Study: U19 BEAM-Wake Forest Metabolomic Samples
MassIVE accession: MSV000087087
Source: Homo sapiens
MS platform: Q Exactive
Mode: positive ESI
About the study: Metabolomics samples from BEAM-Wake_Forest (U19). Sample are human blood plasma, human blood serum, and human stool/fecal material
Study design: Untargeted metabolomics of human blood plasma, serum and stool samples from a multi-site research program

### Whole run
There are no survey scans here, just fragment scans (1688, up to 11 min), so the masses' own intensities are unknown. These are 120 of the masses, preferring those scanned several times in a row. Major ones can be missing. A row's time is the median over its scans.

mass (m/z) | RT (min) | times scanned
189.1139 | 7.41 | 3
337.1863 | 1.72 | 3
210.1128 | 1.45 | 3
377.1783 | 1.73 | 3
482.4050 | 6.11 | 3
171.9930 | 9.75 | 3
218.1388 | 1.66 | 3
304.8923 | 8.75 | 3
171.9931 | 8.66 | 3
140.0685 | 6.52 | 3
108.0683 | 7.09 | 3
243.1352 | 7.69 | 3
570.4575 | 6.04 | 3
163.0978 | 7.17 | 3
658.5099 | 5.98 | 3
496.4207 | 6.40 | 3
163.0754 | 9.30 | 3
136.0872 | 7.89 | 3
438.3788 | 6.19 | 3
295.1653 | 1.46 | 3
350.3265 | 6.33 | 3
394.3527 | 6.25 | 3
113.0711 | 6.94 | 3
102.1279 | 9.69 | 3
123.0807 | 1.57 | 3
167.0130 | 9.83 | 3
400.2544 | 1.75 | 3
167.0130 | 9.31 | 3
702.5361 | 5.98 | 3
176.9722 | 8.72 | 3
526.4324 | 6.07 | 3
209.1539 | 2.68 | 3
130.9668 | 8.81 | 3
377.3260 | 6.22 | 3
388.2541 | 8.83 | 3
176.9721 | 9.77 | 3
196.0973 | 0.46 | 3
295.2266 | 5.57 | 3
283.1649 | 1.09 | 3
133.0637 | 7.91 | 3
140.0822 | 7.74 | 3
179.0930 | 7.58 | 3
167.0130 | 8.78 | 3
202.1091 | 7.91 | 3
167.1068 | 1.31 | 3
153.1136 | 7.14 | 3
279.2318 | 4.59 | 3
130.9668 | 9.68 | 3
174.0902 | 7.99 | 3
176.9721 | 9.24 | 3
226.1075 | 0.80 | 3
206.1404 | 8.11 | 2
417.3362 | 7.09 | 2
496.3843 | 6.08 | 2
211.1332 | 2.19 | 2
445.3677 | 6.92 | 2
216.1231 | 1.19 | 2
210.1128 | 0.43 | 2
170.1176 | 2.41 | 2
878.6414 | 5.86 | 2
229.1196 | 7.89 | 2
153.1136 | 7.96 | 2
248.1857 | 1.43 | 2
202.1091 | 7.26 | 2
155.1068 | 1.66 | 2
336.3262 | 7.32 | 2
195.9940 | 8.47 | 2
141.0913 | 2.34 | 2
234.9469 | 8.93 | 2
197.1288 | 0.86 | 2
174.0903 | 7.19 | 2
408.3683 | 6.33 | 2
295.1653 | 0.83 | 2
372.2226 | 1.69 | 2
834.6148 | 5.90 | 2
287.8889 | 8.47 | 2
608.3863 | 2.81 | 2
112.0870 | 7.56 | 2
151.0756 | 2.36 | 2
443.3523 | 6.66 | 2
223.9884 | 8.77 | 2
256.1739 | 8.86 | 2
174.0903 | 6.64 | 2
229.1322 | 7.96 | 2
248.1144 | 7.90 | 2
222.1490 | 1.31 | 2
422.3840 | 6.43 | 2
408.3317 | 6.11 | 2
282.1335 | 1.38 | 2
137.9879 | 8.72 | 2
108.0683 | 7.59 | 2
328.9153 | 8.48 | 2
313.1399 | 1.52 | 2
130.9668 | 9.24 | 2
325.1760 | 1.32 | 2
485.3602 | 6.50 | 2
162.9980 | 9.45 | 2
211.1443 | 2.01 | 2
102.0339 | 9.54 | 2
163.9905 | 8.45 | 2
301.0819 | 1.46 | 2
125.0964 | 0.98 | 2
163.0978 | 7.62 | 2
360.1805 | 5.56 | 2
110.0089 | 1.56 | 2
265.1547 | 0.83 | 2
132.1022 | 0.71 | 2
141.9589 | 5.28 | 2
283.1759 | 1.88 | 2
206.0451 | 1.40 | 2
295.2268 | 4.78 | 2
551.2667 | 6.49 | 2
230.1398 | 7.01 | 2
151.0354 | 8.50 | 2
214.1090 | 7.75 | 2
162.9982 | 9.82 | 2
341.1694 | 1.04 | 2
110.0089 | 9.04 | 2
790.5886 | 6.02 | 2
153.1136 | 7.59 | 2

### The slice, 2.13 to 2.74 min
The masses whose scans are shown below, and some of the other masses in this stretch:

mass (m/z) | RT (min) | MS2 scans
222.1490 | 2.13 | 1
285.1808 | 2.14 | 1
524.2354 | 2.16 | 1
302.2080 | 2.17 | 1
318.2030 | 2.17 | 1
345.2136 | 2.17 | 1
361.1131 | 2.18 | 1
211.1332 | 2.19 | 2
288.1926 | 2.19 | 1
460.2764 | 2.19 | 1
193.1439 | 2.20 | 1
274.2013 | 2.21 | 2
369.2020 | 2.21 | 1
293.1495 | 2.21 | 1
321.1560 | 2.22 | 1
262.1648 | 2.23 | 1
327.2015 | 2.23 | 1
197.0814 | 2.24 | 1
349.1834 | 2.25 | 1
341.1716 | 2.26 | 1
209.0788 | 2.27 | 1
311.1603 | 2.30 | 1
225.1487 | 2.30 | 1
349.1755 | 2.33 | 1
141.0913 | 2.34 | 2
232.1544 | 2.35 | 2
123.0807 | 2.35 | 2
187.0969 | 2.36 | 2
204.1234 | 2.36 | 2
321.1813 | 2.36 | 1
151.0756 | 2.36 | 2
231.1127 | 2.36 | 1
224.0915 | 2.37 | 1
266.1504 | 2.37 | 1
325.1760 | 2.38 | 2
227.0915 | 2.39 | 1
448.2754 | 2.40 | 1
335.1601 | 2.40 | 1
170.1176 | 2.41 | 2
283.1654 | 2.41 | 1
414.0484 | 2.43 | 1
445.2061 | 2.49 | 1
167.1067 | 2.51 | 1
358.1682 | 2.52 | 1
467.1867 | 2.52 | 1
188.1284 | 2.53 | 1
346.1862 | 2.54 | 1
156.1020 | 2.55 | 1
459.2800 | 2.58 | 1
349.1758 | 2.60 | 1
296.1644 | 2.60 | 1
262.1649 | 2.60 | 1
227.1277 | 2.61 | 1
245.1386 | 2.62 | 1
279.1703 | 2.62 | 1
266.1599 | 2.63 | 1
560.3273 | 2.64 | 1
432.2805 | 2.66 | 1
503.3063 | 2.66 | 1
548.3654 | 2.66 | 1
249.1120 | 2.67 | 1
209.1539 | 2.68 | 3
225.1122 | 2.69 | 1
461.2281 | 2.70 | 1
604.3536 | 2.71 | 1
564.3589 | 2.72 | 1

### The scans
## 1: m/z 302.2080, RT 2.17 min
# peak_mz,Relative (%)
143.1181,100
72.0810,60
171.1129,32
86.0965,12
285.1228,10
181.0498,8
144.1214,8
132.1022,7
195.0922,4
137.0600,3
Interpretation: Likely formula C14H27N3O4 ([M+H]+, ion C14H28N3O4+). Estimated probability 0.98.
Peak formulas, by exact mass:
  72.0810 C4H10N+
  86.0965 C5H12N+
  132.1022 C6H14NO2+
  143.1181 C7H15N2O+
  171.1129 C8H15N2O2+
Chance of each structure for C14H27N3O4 [M+H]+:
  Ala-Val-Ile, CCC(C)C(NC(=O)C(NC(=O)C(C)N)C(C)C)C(=O)O, p=17%
  Ala-Val-Leu, CC(C)CC(NC(=O)C(NC(=O)C(C)N)C(C)C)C(=O)O, p=12%
  not listed, p=71%

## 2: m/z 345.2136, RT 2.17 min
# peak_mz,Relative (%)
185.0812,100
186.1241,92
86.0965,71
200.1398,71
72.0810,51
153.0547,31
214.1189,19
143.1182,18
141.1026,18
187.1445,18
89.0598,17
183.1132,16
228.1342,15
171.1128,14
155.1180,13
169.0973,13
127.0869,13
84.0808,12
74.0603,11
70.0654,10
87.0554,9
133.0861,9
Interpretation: Likely formula C15H28N4O5 ([M+H]+, ion C15H29N4O5+). Estimated probability 0.94.
Peak formulas, by exact mass:
  70.0654 C4H8N+
  72.0810 C4H10N+
  74.0603 C3H8NO+
  84.0808 C5H10N+
  86.0965 C5H12N+
  87.0554 C3H7N2O+
  89.0598 C4H9O2+
  127.0869 C6H11N2O+
  133.0861 C6H13O3+
  141.1026 C7H13N2O+
  143.1182 C7H15N2O+
  153.0547 C8H9O3+
  155.1180 C8H15N2O+
  169.0973 C8H13N2O2+
  171.1128 C8H15N2O2+
  183.1132 C9H15N2O2+
  185.0812 C9H13O4+
  186.1241 C8H16N3O2+
  187.1445 C9H19N2O2+
  200.1398 C9H18N3O2+
  214.1189 C9H16N3O3+
  228.1342 C10H18N3O3+

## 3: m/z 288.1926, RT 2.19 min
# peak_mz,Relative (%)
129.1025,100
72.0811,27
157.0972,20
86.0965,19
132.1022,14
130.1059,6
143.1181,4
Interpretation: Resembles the [M+H]+ spectrum of ValylIsoleucine (CCC(C)C(NC(=O)C(N)C(C)C)C(=O)O, m/z 231.1703); the precursor differs by +C2H3NO. So [M+H]+ of C13H25N3O4. The link is tentative.
Peak formulas, by exact mass:
  72.0811 C4H10N+
  86.0965 C5H12N+
  129.1025 C6H13N2O+
  132.1022 C6H14NO2+
  143.1181 C7H15N2O+

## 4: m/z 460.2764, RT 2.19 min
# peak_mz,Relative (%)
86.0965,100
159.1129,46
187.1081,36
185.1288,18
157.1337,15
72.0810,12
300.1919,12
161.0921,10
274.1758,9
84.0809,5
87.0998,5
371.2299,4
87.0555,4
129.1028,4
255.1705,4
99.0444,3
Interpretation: Likely formula C20H37N5O7 ([M+H]+, ion C20H38N5O7+). Estimated probability 0.95.
Peak formulas, by exact mass:
  72.0810 C4H10N+
  84.0809 C5H10N+
  86.0965 C5H12N+
  157.1337 C8H17N2O+
  159.1129 C7H15N2O2+
  161.0921 C6H13N2O3+
  185.1288 C9H17N2O2+
  187.1081 C8H15N2O3+
  274.1758 C12H24N3O4+
  300.1919 C14H26N3O4+
  371.2299 C17H31N4O5+ loss of C3H7NO2
Chance of each structure for C20H37N5O7 [M+H]+:
  CCC(C)C(NC(=O)C(NC(=O)C(N)CO)C(C)C)C(=O)NC(C)C(=O)NC(C)C(=O)O (in silico), p=11%
  not listed, p=89%

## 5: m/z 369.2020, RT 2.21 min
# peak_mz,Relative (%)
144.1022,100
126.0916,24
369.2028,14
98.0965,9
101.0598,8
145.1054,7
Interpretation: Best ion formula, uncertain: C18H29N2O6+. This ion alone may not settle the call. Estimated probability 0.66.
Peak formulas, by exact mass:
  98.0965 C6H12N+
  101.0598 C5H9O2+
  126.0916 C7H12NO+
  144.1022 C7H14NO2+
  369.2028 precursor

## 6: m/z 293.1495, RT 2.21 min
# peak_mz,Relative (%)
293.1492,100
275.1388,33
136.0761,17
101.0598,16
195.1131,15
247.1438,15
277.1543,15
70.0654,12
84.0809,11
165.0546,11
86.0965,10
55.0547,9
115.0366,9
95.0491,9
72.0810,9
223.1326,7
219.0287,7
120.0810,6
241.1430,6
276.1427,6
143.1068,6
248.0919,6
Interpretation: Likely formula C15H20N2O4 ([M+H]+, ion C15H21N2O4+). Estimated probability 0.72.
Peak formulas, by exact mass:
  55.0547 C4H7+
  70.0654 C4H8N+
  72.0810 C4H10N+
  84.0809 C5H10N+
  86.0965 C5H12N+
  95.0491 C6H7O+
  101.0598 C5H9O2+
  120.0810 C8H10N+
  136.0761 C8H10NO+
  143.1068 C8H15O2+
  165.0546 C9H9O3+
  195.1131 C10H15N2O2+ loss of C5H6O2
  223.1326 C13H19O3+ loss of C2H2N2O
  247.1438 C14H19N2O2+ loss of CH2O2
  248.0919 C13H14NO4+ loss of C2H7N
  275.1388 C15H19N2O3+ loss of H2O
  293.1492 precursor
Chance of each structure:
  O=C(O)C(Cc1ccc(O)cc1)NC(=O)C1CCCCN1 as [M+H]+, p=5%
  CC=CC=CC(=O)NC(Cc1ccc(O)cc1)C(=O)O as [M+NH4]+, p=4%
  NC1(C(=O)NC(Cc2ccc(O)cc2)C(=O)O)CCCC1 as [M+H]+, p=3%
  not listed, p=88%

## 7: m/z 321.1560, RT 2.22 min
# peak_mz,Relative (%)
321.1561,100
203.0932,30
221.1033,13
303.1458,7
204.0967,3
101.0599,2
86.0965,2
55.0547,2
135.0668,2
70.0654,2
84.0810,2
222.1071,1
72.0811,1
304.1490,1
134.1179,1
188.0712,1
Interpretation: Best ion formula, uncertain: C15H21N4O4+. This ion alone may not settle the call. Estimated probability 0.84.
Peak formulas, by exact mass:
  55.0547 C4H7+
  70.0654 C4H8N+
  84.0810 C5H10N+
  86.0965 C5H12N+
  101.0599 C5H9O2+
  135.0668 C6H7N4+
  203.0932 C10H11N4O+
  221.1033 C10H13N4O2+
  303.1458 C15H19N4O3+ loss of H2O
  321.1561 precursor

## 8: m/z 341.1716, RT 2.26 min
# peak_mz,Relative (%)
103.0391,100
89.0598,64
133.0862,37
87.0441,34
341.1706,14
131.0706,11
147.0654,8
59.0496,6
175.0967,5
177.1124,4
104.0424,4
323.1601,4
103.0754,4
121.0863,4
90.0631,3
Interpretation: Best ion formula, uncertain: C16H25N2O6+. This scan alone may not settle the call. Estimated probability 0.69.
Peak formulas, by exact mass:
  59.0496 C3H7O+
  87.0441 C4H7O2+
  89.0598 C4H9O2+
  103.0391 C4H7O3+
  131.0706 C6H11O3+
  133.0862 C6H13O3+
  147.0654 C6H11O4+
  175.0967 C8H15O4+
  177.1124 C8H17O4+
  341.1706 precursor
Chance of each structure for C16H24N2O6 [M+H]+:
  Miridesap, O=C(O)C1CCCN1C(=O)CCCCC(=O)N1CCCC1C(=O)O, p=39%
  not listed, p=61%

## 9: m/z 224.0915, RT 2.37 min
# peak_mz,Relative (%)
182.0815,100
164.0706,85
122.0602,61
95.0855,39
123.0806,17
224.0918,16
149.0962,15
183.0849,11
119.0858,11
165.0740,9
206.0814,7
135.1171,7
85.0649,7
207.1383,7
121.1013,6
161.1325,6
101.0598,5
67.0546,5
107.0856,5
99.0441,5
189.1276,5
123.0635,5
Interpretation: Likely formula C11H13NO4 ([M+H]+, ion C11H14NO4+). Estimated probability 0.97.
Peak formulas, by exact mass:
  67.0546 C5H7+
  85.0649 C5H9O+
  95.0855 C7H11+
  99.0441 C5H7O2+
  101.0598 C5H9O2+
  107.0856 C8H11+
  119.0858 C9H11+
  121.1013 C9H13+
  122.0602 C7H8NO+
  123.0806 C8H11O+
  149.0962 C10H13O+ loss of CHNO3
  164.0706 C9H10NO2+ loss of C2H4O2
  182.0815 C9H12NO3+ loss of C2H2O
  206.0814 C11H12NO3+ loss of H2O
  224.0918 precursor

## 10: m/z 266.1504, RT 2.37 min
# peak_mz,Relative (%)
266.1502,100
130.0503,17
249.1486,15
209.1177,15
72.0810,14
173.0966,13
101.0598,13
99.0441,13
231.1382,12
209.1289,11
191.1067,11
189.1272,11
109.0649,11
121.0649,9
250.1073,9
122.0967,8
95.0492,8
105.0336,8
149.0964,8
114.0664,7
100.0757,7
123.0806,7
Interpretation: Best ion formula, uncertain: C13H20N3O3+. This spectrum alone may not be enough to confirm it. Estimated probability 0.51.
Peak formulas, by exact mass:
  72.0810 C4H10N+
  95.0492 C6H7O+
  99.0441 C5H7O2+
  100.0757 C5H10NO+
  101.0598 C5H9O2+
  105.0336 C7H5O+
  109.0649 C7H9O+
  114.0664 C4H8N3O+
  121.0649 C8H9O+
  122.0967 C8H12N+
  123.0806 C8H11O+
  130.0503 C5H8NO3+
  149.0964 C10H13O+
  173.0966 C12H13O+ loss of CH7N3O2
  191.1067 C12H15O2+ loss of CH5N3O
  209.1177 C12H17O3+ loss of CH3N3
  209.1289 C11H17N2O2+ loss of C2H3NO
  266.1502 precursor

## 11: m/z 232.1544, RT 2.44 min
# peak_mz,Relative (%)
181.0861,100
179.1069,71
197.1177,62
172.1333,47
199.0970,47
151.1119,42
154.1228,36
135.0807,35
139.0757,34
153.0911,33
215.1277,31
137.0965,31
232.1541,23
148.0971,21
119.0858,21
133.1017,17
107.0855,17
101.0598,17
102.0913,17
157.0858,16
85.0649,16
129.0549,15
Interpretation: Ion formula C11H22NO4+; adduct and structure open. Estimated probability 0.99.
Peak formulas, by exact mass:
  85.0649 C5H9O+
  101.0598 C5H9O2+
  107.0855 C8H11+
  119.0858 C9H11+
  129.0549 C6H9O3+
  133.1017 C10H13+
  135.0807 C9H11O+
  137.0965 C9H13O+
  139.0757 C8H11O2+
  151.1119 C10H15O+
  153.0911 C9H13O2+
  154.1228 C9H16NO+ loss of C2H6O3
  157.0858 C8H13O3+ loss of C3H9NO
  172.1333 C9H18NO2+ loss of C2H4O2
  179.1069 C11H15O2+ loss of 2 H2O + NH3
  197.1177 C11H17O3+ loss of H2O + NH3
  215.1277 C11H19O4+ loss of NH3
  232.1541 precursor

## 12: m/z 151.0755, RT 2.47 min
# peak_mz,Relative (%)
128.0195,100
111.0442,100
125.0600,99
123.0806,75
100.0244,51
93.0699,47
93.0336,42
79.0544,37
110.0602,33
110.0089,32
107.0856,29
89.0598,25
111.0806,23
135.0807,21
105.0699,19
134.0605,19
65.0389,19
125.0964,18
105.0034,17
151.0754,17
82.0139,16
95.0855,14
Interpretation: Best ion formula, uncertain: C9H11O2+. Estimated probability 0.59.
Peak formulas, by exact mass:
  65.0389 C5H5+ loss of C4H6O2
  79.0544 C6H7+ loss of C3H4O2
  93.0336 C6H5O+ loss of C3H6O
  93.0699 C7H9+ loss of C2H2O2
  95.0855 C7H11+ loss of C2O2
  105.0699 C8H9+ loss of CH2O2
  107.0856 C8H11+ loss of CO2
  111.0442 C6H7O2+ loss of C3H4
  123.0806 C8H11O+ loss of CO
  125.0600 C7H9O2+ loss of C2H2
  151.0754 precursor

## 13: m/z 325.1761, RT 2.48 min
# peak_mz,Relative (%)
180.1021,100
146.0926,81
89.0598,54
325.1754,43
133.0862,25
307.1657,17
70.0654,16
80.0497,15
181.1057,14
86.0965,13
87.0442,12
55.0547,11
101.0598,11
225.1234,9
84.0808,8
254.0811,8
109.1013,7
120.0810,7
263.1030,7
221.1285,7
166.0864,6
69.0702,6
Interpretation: Best ion formula, uncertain: C16H25N2O5+. This scan alone may not settle the call. Estimated probability 0.78.
Peak formulas, by exact mass:
  55.0547 C4H7+
  69.0702 C5H9+
  70.0654 C4H8N+
  80.0497 C5H6N+
  84.0808 C5H10N+
  86.0965 C5H12N+
  87.0442 C4H7O2+
  89.0598 C4H9O2+
  101.0598 C5H9O2+
  109.1013 C8H13+
  120.0810 C8H10N+
  133.0862 C6H13O3+
  166.0864 C9H12NO2+
  180.1021 C10H14NO2+
  221.1285 C12H17N2O2+
  225.1234 C11H17N2O3+
  263.1030 C13H15N2O4+
  307.1657 C16H23N2O4+ loss of H2O
  325.1754 precursor

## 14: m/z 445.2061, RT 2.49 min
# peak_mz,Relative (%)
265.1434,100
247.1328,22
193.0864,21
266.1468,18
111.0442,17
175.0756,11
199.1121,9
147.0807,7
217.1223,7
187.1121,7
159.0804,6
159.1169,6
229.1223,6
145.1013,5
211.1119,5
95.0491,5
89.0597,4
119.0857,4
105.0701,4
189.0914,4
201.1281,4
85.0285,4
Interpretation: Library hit: CC(C=CC1(O)C2(C)COC1(C)CC(OC1OC(CO)C(O)C(O)C1O)C2)=CC(=O)O; C21H32O10; [M+H]+. A positional isomer or stereoisomer could give the same spectrum.
Peak formulas, by exact mass:
  85.0285 C4H5O2+
  95.0491 C6H7O+
  105.0701 C8H9+
  111.0442 C6H7O2+
  119.0857 C9H11+
  145.1013 C11H13+
  147.0807 C10H11O+
  159.0804 C11H11O+
  159.1169 C12H15+
  175.0756 C11H11O2+
  187.1121 C13H15O+
  189.0914 C12H13O2+
  193.0864 C11H13O3+
  199.1121 C14H15O+
  201.1281 C14H17O+
  211.1119 C15H15O+
  217.1223 C14H17O2+
  229.1223 C15H17O2+
  247.1328 C15H19O3+
  265.1434 C15H21O4+

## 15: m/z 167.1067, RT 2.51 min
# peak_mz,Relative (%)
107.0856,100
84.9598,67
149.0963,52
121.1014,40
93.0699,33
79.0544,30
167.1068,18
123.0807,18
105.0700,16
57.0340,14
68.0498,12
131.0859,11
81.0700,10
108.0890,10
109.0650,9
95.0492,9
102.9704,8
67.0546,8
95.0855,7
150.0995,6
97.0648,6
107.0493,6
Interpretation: Ion formula C10H15O2+; adduct and structure open. Estimated probability 1.00.
Peak formulas, by exact mass:
  57.0340 C3H5O+
  67.0546 C5H7+
  79.0544 C6H7+ loss of C4H8O2
  81.0700 C6H9+ loss of C4H6O2
  93.0699 C7H9+ loss of C3H6O2
  95.0492 C6H7O+ loss of C4H8O
  95.0855 C7H11+ loss of C3H4O2
  97.0648 C6H9O+ loss of C4H6O
  105.0700 C8H9+ loss of C2H6O2
  107.0493 C7H7O+ loss of C3H8O
  107.0856 C8H11+ loss of C2H4O2
  109.0650 C7H9O+ loss of C3H6O
  121.1014 C9H13+ loss of CH2O2
  123.0807 C8H11O+ loss of C2H4O
  131.0859 C10H11+ loss of 2 H2O
  149.0963 C10H13O+ loss of H2O
  167.1068 precursor

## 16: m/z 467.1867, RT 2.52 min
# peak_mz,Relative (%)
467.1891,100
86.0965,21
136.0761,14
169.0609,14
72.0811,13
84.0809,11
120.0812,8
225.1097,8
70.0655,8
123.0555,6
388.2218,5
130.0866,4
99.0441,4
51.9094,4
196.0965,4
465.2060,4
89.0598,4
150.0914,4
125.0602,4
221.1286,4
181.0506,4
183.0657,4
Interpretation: Comes out with scan 14, and together they fit one molecule, C21H32O10, as [M+H]+ there and [M+Na]+ here. From this scan alone: Fragments with one fitting formula: 169.0609 C7H9N2O3+, 150.0914 C9H12NO+, 136.0761 C8H10NO+, 130.0866 C6H12NO2+, 125.0602 C7H9O2+, 123.0555 C6H7N2O+, 120.0812 C8H10N+, 99.0441 C5H7O2+, 89.0598 C4H9O2+, 86.0965 C5H12N+, 84.0809 C5H10N+, 72.0811 C4H10N+, 70.0655 C4H8N+. Often a marker: 136.0761 (tyrosine immonium), 120.0812 (phenylalanine immonium), 89.0598 (polyethylene glycol unit); isomers are possible.

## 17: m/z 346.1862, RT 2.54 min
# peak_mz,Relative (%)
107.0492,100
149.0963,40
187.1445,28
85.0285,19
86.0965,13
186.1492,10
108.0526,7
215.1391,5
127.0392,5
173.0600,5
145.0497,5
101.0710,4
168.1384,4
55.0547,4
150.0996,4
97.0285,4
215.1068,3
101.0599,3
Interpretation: Ion formula C16H28NO7+; adduct and structure open. Estimated probability 1.00.
Peak formulas, by exact mass:
  55.0547 C4H7+
  85.0285 C4H5O2+
  107.0492 C7H7O+
  127.0392 C6H7O3+
  145.0497 C6H9O4+
  149.0963 C10H13O+
  168.1384 C10H18NO+
  173.0600 C11H9O2+
  186.1492 C10H20NO2+

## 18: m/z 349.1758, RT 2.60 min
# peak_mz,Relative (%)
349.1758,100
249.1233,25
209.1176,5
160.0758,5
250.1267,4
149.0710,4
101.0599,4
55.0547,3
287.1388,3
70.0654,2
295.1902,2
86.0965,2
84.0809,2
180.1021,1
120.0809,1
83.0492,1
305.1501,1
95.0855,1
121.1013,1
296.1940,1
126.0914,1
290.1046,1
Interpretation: Likely formula C18H24N2O5 ([M+H]+, ion C18H25N2O5+). This scan alone may not settle the call. Estimated probability 0.75.
Peak formulas, by exact mass:
  55.0547 C4H7+
  70.0654 C4H8N+
  83.0492 C5H7O+
  84.0809 C5H10N+
  86.0965 C5H12N+
  95.0855 C7H11+
  101.0599 C5H9O2+
  120.0809 C8H10N+
  121.1013 C9H13+
  126.0914 C7H12NO+
  149.0710 C8H9N2O+
  160.0758 C10H10NO+
  180.1021 C10H14NO2+
  209.1176 C12H17O3+
  249.1233 C13H17N2O3+
  287.1388 C16H19N2O3+ loss of C2H6O2
  305.1501 C16H21N2O4+ loss of C2H4O
  349.1758 precursor

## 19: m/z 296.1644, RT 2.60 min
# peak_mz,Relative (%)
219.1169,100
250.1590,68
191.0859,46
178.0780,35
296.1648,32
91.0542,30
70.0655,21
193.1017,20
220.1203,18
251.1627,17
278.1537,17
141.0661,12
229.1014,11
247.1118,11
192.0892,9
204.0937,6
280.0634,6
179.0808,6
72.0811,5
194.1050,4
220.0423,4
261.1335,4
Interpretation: Likely formula C19H21NO2 ([M+H]+, ion C19H22NO2+). Estimated probability 0.98.
Peak formulas, by exact mass:
  70.0655 C4H8N+
  72.0811 C4H10N+
  91.0542 C7H7+
  178.0780 C14H10+•
  191.0859 C15H11+
  193.1017 C15H13+
  219.1169 C17H15+ loss of C2H7NO2
  229.1014 C18H13+
  247.1118 C18H15O+
  250.1590 C18H20N+ loss of CH2O2
  278.1537 C19H20NO+ loss of H2O
  296.1648 precursor
Chance of each structure for C19H21NO2 [M+H]+:
  CNCCCC1(C(=O)O)c2ccccc2Cc2ccccc21 (in silico), p=8%
  CNCCCC12OC(c3ccccc31)C(O)c1ccccc12, p=6%
  not listed, p=86%

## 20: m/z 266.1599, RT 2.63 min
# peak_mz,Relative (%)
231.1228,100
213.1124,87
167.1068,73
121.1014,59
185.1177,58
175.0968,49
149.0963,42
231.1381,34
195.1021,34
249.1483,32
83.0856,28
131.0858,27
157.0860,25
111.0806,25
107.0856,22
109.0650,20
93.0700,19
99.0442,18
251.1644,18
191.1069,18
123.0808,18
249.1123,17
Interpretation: Likely formula C11H20O6 ([M+NH4]+, ion C11H24NO6+). Estimated probability 0.99.
Peak formulas, by exact mass:
  83.0856 C6H11+
  93.0700 C7H9+
  99.0442 C5H7O2+
  107.0856 C8H11+
  109.0650 C7H9O+
  111.0806 C7H11O+
  121.1014 C9H13+
  123.0808 C8H11O+
  131.0858 C10H11+
  149.0963 C10H13O+
  157.0860 C8H13O3+
  167.1068 C10H15O2+
  175.0968 C8H15O4+ loss of C3H9NO2
  185.1177 C10H17O3+
  195.1021 C11H15O3+
  213.1124 C11H17O4+ loss of 2 H2O + NH3
  231.1228 C11H19O5+ loss of H2O + NH3

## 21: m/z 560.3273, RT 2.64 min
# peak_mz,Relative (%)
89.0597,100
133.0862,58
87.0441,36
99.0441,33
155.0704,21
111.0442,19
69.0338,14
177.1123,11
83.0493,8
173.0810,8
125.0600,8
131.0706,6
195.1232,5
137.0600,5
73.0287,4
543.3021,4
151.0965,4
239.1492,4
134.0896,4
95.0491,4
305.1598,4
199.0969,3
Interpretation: Likely formula C24H46O13 ([M+NH4]+, ion C24H50NO13+). Estimated probability 0.98.
Peak formulas, by exact mass:
  69.0338 C4H5O+
  73.0287 C3H5O2+
  83.0493 C5H7O+
  87.0441 C4H7O2+
  89.0597 C4H9O2+
  99.0441 C5H7O2+
  111.0442 C6H7O2+
  125.0600 C7H9O2+
  131.0706 C6H11O3+
  133.0862 C6H13O3+
  137.0600 C8H9O2+
  151.0965 C6H15O4+
  155.0704 C8H11O3+
  173.0810 C8H13O4+
  177.1123 C8H17O4+
  195.1232 C8H19O5+
  543.3021 C24H47O13+ loss of NH3

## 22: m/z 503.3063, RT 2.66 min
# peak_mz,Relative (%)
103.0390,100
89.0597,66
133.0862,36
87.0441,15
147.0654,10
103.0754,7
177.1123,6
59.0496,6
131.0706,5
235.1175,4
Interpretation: C22H46O12, seen as [M+H]+; assigned to undecaethylene glycol, OCCOCCOCCOCCOCCOCCOCCOCCOCCOCCOCCO. Estimated probability 0.95.
Peak formulas, by exact mass:
  59.0496 C3H7O+
  87.0441 C4H7O2+
  89.0597 C4H9O2+ (piece *CCOCCO)
  103.0390 C4H7O3+
  103.0754 C5H11O2+
  131.0706 C6H11O3+
  133.0862 C6H13O3+ (piece *CCOCCOCCO)
  147.0654 C6H11O4+
  177.1123 C8H17O4+ (piece *CCOCCOCCOCCO)
  235.1175 C10H19O6+
Chance of each structure for C22H46O12 [M+H]+:
  undecaethylene glycol, OCCOCCOCCOCCOCCOCCOCCOCCOCCOCCOCCO, p=95%
  not listed, p=5%

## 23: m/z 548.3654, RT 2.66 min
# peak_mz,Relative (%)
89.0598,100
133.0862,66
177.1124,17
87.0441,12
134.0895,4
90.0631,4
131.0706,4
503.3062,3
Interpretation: Likely formula C24H50O12 ([M+NH4]+, ion C24H54NO12+). Estimated probability 0.94.
Peak formulas, by exact mass:
  87.0441 C4H7O2+
  89.0598 C4H9O2+
  133.0862 C6H13O3+
  177.1124 C8H17O4+
Chance of each structure for C24H50O12 [M+NH4]+:
  CCOCCOCCOCCOCCOCCOCCOCCOCCOCCOCCOCCO (in silico), p=13%
  not listed, p=87%

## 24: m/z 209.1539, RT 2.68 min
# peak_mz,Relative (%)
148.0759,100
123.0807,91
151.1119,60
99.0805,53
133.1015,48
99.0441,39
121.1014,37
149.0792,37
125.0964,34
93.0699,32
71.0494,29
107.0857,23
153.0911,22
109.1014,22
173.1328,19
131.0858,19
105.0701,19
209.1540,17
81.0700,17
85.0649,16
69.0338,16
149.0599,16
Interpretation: Likely formula C13H20O2 ([M+H]+, ion C13H21O2+). Estimated probability 0.86.
Peak formulas, by exact mass:
  69.0338 C4H5O+
  71.0494 C4H7O+
  81.0700 C6H9+
  85.0649 C5H9O+
  93.0699 C7H9+
  99.0441 C5H7O2+
  99.0805 C6H11O+
  105.0701 C8H9+
  107.0857 C8H11+
  109.1014 C8H13+
  121.1014 C9H13+ loss of C4H8O2
  123.0807 C8H11O+ loss of C5H10O
  125.0964 C8H13O+ loss of C5H8O
  131.0858 C10H11+
  133.1015 C10H13+ loss of C3H8O2
  151.1119 C10H15O+ loss of C3H6O
  153.0911 C9H13O2+ loss of C4H8
  173.1328 C13H17+ loss of 2 H2O
  209.1540 precursor

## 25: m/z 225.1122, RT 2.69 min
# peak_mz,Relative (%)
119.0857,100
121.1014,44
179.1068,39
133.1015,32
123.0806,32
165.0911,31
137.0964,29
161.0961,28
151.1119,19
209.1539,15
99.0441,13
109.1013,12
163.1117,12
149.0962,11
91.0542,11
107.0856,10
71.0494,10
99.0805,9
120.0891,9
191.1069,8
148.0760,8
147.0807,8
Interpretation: Ion formula C12H17O4+; adduct and structure open. Estimated probability 1.00.
Peak formulas, by exact mass:
  71.0494 C4H7O+
  91.0542 C7H7+
  99.0441 C5H7O2+
  99.0805 C6H11O+
  107.0856 C8H11+
  109.1013 C8H13+
  119.0857 C9H11+
  121.1014 C9H13+
  123.0806 C8H11O+
  133.1015 C10H13+ loss of C2H4O4
  137.0964 C9H13O+ loss of C3H4O3
  147.0807 C10H11O+ loss of C2H6O3
  149.0962 C10H13O+ loss of C2H4O3
  151.1119 C10H15O+ loss of C2H2O3
  161.0961 C11H13O+ loss of CH2O2 + H2O
  163.1117 C11H15O+ loss of CH2O3
  165.0911 C10H13O2+ loss of C2H4O2
  179.1068 C11H15O2+ loss of CH2O2

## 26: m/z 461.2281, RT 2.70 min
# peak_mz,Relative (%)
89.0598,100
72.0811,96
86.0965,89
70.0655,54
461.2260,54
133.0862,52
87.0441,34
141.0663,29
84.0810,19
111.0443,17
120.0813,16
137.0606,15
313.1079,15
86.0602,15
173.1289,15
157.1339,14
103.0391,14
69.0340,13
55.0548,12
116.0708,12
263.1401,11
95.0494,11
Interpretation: Best ion formula, uncertain: C24H33N2O7+. Estimated probability 0.59.
Peak formulas, by exact mass:
  55.0548 C4H7+
  69.0340 C4H5O+
  70.0655 C4H8N+
  72.0811 C4H10N+
  84.0810 C5H10N+
  86.0602 C4H8NO+
  86.0965 C5H12N+
  87.0441 C4H7O2+
  95.0494 C6H7O+
  103.0391 C4H7O3+
  111.0443 C6H7O2+
  116.0708 C5H10NO2+
  120.0813 C8H10N+
  137.0606 C8H9O2+
  141.0663 C6H9N2O2+
  157.1339 C8H17N2O+
  173.1289 C8H17N2O2+
  263.1401 C14H19N2O3+
  313.1079 C18H17O5+
  461.2260 precursor

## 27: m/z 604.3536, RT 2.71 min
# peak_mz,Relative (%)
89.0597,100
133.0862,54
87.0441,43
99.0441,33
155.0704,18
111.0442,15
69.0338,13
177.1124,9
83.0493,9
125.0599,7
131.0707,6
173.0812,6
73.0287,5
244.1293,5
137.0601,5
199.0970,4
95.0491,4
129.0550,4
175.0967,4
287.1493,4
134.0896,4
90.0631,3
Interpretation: Likely formula C26H50O14 ([M+NH4]+, ion C26H54NO14+). Estimated probability 0.95.
Peak formulas, by exact mass:
  69.0338 C4H5O+
  73.0287 C3H5O2+
  83.0493 C5H7O+
  87.0441 C4H7O2+
  89.0597 C4H9O2+
  95.0491 C6H7O+
  99.0441 C5H7O2+
  111.0442 C6H7O2+
  125.0599 C7H9O2+
  131.0707 C6H11O3+
  133.0862 C6H13O3+
  137.0601 C8H9O2+
  155.0704 C8H11O3+
  173.0812 C8H13O4+
  177.1124 C8H17O4+
  199.0970 C10H15O4+

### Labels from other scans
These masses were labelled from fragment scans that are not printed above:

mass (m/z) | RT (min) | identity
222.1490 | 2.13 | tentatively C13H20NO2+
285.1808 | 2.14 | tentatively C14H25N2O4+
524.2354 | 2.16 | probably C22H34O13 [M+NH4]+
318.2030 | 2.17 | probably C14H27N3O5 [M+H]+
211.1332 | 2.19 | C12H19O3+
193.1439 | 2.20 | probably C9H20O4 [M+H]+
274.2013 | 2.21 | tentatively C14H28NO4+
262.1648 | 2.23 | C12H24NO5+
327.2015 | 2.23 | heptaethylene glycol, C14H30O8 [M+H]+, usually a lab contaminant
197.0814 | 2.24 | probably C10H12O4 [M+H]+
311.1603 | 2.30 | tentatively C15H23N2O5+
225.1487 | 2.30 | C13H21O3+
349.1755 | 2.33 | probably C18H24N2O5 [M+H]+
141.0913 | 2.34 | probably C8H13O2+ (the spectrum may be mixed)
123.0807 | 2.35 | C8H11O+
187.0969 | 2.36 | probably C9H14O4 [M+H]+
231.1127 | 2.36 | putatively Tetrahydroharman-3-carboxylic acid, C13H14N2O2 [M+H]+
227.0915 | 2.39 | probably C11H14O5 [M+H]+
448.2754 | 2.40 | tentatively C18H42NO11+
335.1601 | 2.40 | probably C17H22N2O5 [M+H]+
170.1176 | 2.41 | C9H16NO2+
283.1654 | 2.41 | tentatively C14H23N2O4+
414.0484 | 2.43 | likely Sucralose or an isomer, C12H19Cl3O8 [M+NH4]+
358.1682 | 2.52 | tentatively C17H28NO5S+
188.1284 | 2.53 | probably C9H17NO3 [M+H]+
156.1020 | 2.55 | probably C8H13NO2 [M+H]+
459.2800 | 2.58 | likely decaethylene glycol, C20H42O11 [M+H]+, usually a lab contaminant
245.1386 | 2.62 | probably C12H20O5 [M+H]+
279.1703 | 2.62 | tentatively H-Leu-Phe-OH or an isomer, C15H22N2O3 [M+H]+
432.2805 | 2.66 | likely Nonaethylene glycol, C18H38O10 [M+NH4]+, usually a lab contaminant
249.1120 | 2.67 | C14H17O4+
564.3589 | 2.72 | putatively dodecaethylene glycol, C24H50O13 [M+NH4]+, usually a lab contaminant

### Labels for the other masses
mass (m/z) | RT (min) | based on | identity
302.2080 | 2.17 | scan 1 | probably C14H27N3O4 [M+H]+
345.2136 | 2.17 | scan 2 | probably C15H28N4O5 [M+H]+
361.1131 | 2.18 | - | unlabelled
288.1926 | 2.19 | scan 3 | probably C13H25N3O4 [M+H]+
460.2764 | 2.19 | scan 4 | probably C20H37N5O7 [M+H]+
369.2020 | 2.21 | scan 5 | tentatively C18H29N2O6+
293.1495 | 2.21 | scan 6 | probably C15H20N2O4 [M+H]+
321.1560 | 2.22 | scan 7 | tentatively C15H21N4O4+
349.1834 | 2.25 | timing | probably [M+Na]+ of the molecule that gives 327.2015 (heptaethylene glycol), usually a lab contaminant
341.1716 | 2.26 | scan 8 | tentatively C16H25N2O6+
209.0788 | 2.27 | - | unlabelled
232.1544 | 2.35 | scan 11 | C11H22NO4+
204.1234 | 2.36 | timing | probably [M+NH4]+ of the molecule that gives 187.0969 (C9H14O4)
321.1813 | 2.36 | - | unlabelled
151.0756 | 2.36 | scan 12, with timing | probably [M+H-2H2O]+ of the molecule that gives 187.0969 (C9H14O4)
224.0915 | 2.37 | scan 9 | probably C11H13NO4 [M+H]+
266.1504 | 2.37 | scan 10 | tentatively C13H20N3O3+
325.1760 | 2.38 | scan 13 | tentatively C16H25N2O5+
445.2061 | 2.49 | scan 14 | putatively CC(C=CC1(O)C2(C)COC1(C)CC(OC1OC(CO)C(O)C(O)C1O)C2)=CC(=O)O or an isomer, C21H32O10 [M+H]+
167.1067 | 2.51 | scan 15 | C10H15O2+
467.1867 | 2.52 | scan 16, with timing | probably [M+Na]+ of the molecule that gives 445.2061 (C21H32O10)
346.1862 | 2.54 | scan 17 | C16H28NO7+
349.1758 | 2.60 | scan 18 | probably C18H24N2O5 [M+H]+
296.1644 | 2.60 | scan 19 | probably C19H21NO2 [M+H]+
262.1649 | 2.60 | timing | probably [M+NH4]+ of the molecule that gives 245.1386 (C12H20O5)
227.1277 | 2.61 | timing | probably [M+H-H2O]+ of the molecule that gives 245.1386 (C12H20O5)
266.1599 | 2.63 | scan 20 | probably C11H20O6 [M+NH4]+
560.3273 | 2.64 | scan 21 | probably C24H46O13 [M+NH4]+
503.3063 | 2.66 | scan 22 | undecaethylene glycol, C22H46O12 [M+H]+, usually a lab contaminant
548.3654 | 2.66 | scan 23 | probably C24H50O12 [M+NH4]+, in a PEG-type series, so probably a contaminant
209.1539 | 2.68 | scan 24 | probably C13H20O2 [M+H]+
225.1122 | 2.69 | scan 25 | C12H17O4+
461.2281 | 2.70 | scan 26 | tentatively C24H33N2O7+
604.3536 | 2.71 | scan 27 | probably C26H50O14 [M+NH4]+

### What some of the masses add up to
- At 2.23 min, 2 masses probably come from one molecule, heptaethylene glycol (C14H30O8), usually a lab contaminant: 327.2015 [M+H]+ and 349.1834 [M+Na]+.
- At 2.36 min, 3 masses probably come from one molecule, C9H14O4: 187.0969 [M+H]+, 204.1234 [M+NH4]+ and 151.0756 [M+H-2H2O]+.
- At 2.49 min, 2 masses probably come from one molecule, putatively CC(C=CC1(O)C2(C)COC1(C)CC(OC1OC(CO)C(O)C(O)C1O)C2)=CC(=O)O or an isomer (C21H32O10): 445.2061 [M+H]+ and 467.1867 [M+Na]+.
- At 2.62 min, 3 masses probably come from one molecule, C12H20O5: 245.1386 [M+H]+, 262.1649 [M+NH4]+ and 227.1277 [M+H-H2O]+.